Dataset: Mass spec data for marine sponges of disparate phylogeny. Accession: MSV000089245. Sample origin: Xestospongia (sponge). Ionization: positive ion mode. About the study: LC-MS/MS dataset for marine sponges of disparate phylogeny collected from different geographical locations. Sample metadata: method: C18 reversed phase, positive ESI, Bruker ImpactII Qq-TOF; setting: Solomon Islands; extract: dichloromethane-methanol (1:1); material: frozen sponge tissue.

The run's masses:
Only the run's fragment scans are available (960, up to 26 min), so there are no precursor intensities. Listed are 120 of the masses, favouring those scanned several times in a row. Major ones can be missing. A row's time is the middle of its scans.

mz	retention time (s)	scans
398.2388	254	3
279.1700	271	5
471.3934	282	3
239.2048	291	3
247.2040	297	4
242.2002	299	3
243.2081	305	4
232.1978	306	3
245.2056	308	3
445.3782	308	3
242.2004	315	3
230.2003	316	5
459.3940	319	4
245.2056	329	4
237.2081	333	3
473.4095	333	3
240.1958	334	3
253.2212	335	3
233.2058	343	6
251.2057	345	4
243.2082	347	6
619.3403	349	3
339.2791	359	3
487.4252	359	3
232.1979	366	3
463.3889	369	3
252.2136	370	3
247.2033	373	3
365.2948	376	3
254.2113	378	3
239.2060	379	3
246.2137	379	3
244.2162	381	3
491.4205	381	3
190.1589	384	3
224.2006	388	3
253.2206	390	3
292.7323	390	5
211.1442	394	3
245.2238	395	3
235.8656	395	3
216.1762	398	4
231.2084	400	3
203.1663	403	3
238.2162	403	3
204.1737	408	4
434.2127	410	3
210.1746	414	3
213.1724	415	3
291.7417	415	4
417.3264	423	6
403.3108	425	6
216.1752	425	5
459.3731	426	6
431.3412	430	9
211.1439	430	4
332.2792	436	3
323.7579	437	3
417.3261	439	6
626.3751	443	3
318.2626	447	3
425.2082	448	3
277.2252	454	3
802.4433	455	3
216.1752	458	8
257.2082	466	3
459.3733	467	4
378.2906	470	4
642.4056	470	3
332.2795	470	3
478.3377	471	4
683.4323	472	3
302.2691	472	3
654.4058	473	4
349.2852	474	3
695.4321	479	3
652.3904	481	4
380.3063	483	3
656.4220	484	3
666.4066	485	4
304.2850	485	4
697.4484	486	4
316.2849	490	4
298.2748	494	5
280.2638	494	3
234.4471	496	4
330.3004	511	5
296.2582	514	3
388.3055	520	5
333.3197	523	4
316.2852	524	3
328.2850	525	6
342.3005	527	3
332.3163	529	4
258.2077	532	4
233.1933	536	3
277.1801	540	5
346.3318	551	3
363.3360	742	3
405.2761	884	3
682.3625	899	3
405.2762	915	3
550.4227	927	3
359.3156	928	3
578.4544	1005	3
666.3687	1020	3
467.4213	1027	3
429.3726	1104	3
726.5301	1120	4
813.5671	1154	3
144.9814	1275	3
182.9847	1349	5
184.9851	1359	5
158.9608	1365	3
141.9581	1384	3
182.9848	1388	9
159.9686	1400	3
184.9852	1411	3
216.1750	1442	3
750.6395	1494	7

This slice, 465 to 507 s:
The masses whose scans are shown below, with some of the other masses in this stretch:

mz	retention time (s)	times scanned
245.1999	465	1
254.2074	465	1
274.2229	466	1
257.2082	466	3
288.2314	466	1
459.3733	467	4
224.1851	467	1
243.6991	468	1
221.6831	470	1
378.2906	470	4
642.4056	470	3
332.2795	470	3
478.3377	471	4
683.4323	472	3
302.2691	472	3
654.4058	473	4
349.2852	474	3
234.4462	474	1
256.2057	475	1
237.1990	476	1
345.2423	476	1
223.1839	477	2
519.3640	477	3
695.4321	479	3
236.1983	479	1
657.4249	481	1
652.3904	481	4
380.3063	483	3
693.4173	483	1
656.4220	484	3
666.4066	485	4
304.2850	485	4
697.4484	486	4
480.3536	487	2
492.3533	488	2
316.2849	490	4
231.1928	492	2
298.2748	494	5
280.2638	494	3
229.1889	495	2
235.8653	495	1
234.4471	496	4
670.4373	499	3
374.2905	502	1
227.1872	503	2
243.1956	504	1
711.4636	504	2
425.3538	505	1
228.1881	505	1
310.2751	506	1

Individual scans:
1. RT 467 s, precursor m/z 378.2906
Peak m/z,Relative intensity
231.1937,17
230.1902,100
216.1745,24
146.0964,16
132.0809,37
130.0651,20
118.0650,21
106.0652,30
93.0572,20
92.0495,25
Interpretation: Ranked ion formulas (unconfirmed): C25H36N3+ 0.90. If right, neutral C25H35N3, [M+H]+. Fragments with one fitting formula: 118.0650 C8H8N+, 106.0652 C7H8N+, 92.0495 C6H6N+.

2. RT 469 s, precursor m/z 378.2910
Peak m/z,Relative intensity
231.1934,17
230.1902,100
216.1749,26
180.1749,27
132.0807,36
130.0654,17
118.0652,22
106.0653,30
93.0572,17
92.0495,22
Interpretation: Ranked ion formulas (unconfirmed): C25H36N3+ 0.86. If right, neutral C25H35N3, [M+H]+. Fragments with one fitting formula: 118.0652 C8H8N+, 106.0653 C7H8N+, 92.0495 C6H6N+.

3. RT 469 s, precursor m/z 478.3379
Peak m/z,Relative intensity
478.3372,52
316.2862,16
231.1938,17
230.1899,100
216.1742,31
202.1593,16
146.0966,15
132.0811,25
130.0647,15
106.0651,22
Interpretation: C24H48NO8+; most likely C24H47NO8 as [M+H]+. No structure assigned. (p = 0.95)

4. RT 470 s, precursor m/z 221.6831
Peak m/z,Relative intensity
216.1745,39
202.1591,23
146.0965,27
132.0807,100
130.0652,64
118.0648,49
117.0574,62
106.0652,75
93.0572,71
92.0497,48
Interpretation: No annotation.

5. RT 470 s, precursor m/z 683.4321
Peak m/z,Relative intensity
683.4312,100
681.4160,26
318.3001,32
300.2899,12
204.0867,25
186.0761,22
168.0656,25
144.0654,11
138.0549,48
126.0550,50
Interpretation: C32H63N2O13+; most likely C32H62N2O13 as [M+H]+. No structure assigned. (p = 0.96)

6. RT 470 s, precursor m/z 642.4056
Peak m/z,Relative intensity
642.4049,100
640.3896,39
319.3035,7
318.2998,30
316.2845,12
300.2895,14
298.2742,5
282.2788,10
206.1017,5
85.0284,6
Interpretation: C30H60NO13+; most likely C30H59NO13 as [M+H]+. No structure assigned. (p = 0.96)

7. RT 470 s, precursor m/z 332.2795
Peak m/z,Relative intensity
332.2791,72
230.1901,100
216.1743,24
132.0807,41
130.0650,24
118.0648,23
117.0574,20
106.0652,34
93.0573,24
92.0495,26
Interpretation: Ranked ion formulas (unconfirmed): C18H38NO4+ 0.62. Fragments with one fitting formula: 118.0648 C8H8N+, 106.0652 C7H8N+, 92.0495 C6H6N+.

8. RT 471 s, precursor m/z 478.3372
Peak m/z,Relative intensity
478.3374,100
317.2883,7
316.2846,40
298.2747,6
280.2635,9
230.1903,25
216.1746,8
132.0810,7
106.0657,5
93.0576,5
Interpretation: C24H48NO8+; most likely C24H47NO8 as [M+H]+. No structure assigned. (p = 0.99)

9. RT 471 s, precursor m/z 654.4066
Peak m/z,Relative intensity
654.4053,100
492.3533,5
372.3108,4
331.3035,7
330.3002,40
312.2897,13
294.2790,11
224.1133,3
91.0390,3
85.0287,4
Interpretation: Probably Hex2Cer 19:0;O2, C31H59NO13, as [M+H]+. (p = 0.81)

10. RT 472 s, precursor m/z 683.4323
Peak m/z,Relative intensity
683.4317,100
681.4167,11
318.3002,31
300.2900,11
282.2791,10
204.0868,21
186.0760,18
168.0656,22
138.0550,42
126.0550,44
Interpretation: C32H63N2O13+; most likely C32H62N2O13 as [M+H]+. No structure assigned. (p = 0.96)

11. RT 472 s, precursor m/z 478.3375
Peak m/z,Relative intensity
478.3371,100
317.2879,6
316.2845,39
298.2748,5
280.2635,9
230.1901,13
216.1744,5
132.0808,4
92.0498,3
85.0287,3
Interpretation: C24H48NO8+; most likely C24H47NO8 as [M+H]+. No structure assigned. (p = 0.98)

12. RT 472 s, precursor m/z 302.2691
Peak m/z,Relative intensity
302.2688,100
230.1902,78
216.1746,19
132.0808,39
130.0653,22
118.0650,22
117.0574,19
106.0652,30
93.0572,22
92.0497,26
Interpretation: Fragments with one fitting formula: 92.0497 C6H6N+.

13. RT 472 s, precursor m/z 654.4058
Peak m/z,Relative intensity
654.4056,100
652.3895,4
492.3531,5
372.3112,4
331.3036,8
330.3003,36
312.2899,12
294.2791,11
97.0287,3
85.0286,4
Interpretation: Probably Hex2Cer 19:0;O2, C31H59NO13, as [M+H]+. (p = 0.81)

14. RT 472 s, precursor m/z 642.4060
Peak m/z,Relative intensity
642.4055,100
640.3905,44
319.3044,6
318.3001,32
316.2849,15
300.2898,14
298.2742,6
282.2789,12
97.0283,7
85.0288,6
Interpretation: C30H60NO13+; most likely C30H59NO13 as [M+H]+. No structure assigned. (p = 0.96)

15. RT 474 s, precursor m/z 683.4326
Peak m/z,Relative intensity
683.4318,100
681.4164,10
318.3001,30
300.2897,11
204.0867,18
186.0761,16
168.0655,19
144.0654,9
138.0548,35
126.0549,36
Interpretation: C32H63N2O13+; most likely C32H62N2O13 as [M+H]+. No structure assigned. (p = 0.96)

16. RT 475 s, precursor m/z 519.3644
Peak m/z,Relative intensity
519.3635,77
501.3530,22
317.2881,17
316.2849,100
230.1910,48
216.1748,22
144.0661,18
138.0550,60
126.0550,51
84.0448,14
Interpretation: Ion formula C26H51N2O8+; adduct and structure open. This ion alone may not settle the call. (p = 0.91)

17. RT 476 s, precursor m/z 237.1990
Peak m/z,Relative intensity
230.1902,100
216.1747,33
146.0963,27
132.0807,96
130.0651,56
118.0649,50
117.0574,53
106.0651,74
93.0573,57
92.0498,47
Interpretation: Not annotated.

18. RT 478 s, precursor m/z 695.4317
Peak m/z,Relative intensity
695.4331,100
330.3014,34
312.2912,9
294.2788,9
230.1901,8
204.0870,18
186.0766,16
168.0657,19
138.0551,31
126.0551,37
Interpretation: Ion formula C33H63N2O13+; adduct and structure open. This ion alone may not settle the call. (p = 0.94)

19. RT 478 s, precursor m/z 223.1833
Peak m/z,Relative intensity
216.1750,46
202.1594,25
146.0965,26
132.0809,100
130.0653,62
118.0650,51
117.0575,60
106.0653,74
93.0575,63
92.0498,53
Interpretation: Not annotated.

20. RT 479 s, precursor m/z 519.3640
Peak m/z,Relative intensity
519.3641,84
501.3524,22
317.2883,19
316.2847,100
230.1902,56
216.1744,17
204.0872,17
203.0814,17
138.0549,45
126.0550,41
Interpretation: Ion formula C26H51N2O8+; adduct and structure open. This ion alone may not settle the call. (p = 0.92)

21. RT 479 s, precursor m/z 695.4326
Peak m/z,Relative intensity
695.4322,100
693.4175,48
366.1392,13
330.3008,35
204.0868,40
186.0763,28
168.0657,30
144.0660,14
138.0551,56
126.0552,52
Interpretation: Ion formula C33H63N2O13+; adduct and structure open. This ion alone may not settle the call. (p = 0.91)

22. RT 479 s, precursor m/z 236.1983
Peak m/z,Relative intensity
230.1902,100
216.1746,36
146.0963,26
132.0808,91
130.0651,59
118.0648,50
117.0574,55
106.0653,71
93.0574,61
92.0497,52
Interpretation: No confident match or formula.

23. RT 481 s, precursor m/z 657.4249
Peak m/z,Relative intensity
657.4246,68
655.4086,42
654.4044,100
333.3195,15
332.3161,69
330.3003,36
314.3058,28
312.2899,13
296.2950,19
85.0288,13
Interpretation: C31H62NO13+; most likely C31H61NO13 as [M+H]+. No structure assigned. The selected precursor is its M+1 isotope peak. (p = 0.85)

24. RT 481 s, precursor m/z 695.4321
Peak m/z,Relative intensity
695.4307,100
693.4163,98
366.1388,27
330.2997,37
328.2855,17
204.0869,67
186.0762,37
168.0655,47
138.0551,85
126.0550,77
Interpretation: Ion formula C33H63N2O13+; adduct and structure open. This ion alone may not settle the call. (p = 0.95)

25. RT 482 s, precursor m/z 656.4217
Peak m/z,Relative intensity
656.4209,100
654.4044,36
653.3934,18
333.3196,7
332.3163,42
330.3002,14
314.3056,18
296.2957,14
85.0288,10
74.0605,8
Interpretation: C31H62NO13+; most likely C31H61NO13 as [M+H]+. No structure assigned. (p = 0.95)

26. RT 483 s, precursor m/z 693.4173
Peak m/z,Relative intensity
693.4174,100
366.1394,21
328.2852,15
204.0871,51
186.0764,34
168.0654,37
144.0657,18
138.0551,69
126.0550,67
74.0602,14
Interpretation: Best ion formula, uncertain: C33H61N2O13+. This ion alone may not settle the call. (p = 0.77)

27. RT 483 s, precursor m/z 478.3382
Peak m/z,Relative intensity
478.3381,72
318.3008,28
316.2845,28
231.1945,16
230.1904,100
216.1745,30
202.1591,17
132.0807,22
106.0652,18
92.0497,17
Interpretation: C24H48NO8+; most likely C24H47NO8 as [M+H]+. No structure assigned. (p = 0.97)

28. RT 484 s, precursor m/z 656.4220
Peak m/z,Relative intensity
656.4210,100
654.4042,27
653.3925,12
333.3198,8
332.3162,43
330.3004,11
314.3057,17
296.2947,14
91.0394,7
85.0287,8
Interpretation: C31H62NO13+; most likely C31H61NO13 as [M+H]+. No structure assigned. (p = 0.95)

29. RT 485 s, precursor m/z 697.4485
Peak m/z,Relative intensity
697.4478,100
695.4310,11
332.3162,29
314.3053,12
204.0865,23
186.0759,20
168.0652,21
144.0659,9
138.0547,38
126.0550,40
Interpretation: Ion formula C33H65N2O13+; adduct and structure open. This ion alone may not settle the call. (p = 0.90)

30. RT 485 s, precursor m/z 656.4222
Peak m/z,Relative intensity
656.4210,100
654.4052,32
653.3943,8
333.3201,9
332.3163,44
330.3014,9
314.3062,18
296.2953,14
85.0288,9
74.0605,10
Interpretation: C31H62NO13+; most likely C31H61NO13 as [M+H]+. No structure assigned. (p = 0.95)

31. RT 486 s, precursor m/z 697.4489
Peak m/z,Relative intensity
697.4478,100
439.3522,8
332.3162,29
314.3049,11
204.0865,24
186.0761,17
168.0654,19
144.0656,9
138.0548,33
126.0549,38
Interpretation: Best ion formula, uncertain: C33H65N2O13+. This ion alone may not settle the call. (p = 0.90)

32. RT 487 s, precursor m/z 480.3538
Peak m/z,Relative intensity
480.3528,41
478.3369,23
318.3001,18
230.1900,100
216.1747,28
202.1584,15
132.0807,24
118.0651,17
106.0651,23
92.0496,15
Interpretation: Ranked ion formulas (unconfirmed): C24H50NO8+ 0.39. Mass differences fit C6H10O5 to 318.3001. Fragments with one fitting formula: 118.0651 C8H8N+, 106.0651 C7H8N+, 92.0496 C6H6N+.

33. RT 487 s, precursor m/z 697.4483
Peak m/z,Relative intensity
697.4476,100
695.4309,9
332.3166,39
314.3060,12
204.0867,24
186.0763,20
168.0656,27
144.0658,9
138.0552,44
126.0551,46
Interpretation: Ion formula C33H65N2O13+; adduct and structure open. This ion alone may not settle the call. (p = 0.91)

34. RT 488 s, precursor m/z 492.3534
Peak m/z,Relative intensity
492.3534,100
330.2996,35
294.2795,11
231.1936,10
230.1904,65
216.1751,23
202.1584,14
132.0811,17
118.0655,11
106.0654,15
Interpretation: Probably HexCer 19:0;O2, C25H49NO8, as [M+H]+. (p = 0.76)

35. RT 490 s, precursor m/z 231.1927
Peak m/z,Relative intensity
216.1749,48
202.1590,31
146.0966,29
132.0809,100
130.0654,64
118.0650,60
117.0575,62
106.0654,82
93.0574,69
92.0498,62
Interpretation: Best ion formula, uncertain: C16H24N+. The selected precursor is its M+1 isotope peak. (p = 0.80)

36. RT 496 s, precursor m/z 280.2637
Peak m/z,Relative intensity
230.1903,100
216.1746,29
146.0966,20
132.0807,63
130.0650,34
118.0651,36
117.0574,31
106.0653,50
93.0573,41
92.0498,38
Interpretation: Unknown.

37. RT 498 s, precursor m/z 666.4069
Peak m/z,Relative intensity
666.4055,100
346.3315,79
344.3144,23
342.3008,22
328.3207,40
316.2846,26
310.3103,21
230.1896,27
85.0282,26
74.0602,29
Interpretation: Best ion formula, uncertain: C32H60NO13+. (p = 0.73).
Possible structures for C32H59NO13 [M+H]+ (probability):
CCCCC(CCCC)(CC(=O)NC(COC1OC(CO)C(O)C(O)C1O)COC1OC(CO)C(O)C(O)C1O)C1CCCCC1 (35%)
other (65%)

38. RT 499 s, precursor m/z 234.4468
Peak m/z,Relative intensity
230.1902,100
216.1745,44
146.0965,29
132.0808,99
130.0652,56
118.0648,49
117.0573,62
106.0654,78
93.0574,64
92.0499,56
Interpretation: Unassigned.

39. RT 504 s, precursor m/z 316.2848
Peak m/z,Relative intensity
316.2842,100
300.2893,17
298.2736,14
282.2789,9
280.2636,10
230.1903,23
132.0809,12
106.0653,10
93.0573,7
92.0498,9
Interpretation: Best ion formula, uncertain: C18H38NO3+. A better scan would help confirm this.

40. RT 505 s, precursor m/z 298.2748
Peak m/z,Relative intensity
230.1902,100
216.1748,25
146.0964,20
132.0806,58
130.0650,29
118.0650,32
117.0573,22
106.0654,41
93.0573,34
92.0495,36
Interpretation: Best ion formula, uncertain: C18H36NO2+. A better scan would help confirm this.

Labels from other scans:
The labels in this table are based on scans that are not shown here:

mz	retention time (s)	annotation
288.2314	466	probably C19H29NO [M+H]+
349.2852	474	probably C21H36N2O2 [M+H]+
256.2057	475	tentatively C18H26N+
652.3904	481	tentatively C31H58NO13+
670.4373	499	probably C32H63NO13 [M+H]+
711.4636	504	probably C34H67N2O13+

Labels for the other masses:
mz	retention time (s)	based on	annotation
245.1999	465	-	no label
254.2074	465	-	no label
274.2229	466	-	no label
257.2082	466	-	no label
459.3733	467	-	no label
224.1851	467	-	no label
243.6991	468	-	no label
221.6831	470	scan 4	no label
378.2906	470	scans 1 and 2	no label
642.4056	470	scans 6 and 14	probably C30H59NO13 [M+H]+
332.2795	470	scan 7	no label
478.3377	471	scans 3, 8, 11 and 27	probably C24H47NO8 [M+H]+
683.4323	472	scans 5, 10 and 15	probably C32H62N2O13 [M+H]+
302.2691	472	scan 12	no label
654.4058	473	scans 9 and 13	likely Hex2Cer 19:0;O2, C31H59NO13 [M+H]+
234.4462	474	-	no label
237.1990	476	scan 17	no label
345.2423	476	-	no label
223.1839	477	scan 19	no label
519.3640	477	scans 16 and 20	probably C26H51N2O8+
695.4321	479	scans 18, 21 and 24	probably C33H63N2O13+
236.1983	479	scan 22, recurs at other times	no label (perhaps background, or a peak's tail)
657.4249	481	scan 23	perhaps an isotope peak of C31H62NO13+
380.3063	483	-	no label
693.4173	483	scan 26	tentatively C33H61N2O13+
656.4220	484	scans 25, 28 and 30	probably C31H61NO13 [M+H]+
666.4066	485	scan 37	tentatively C32H60NO13+
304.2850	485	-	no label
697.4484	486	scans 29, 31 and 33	probably C33H65N2O13+
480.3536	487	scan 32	no label
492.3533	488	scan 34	likely HexCer 19:0;O2, C25H49NO8 [M+H]+
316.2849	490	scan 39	tentatively C18H38NO3+
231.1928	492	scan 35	perhaps an isotope peak of C16H24N+
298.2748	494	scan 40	tentatively C18H36NO2+
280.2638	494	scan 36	no label
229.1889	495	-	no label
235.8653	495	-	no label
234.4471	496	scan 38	no label
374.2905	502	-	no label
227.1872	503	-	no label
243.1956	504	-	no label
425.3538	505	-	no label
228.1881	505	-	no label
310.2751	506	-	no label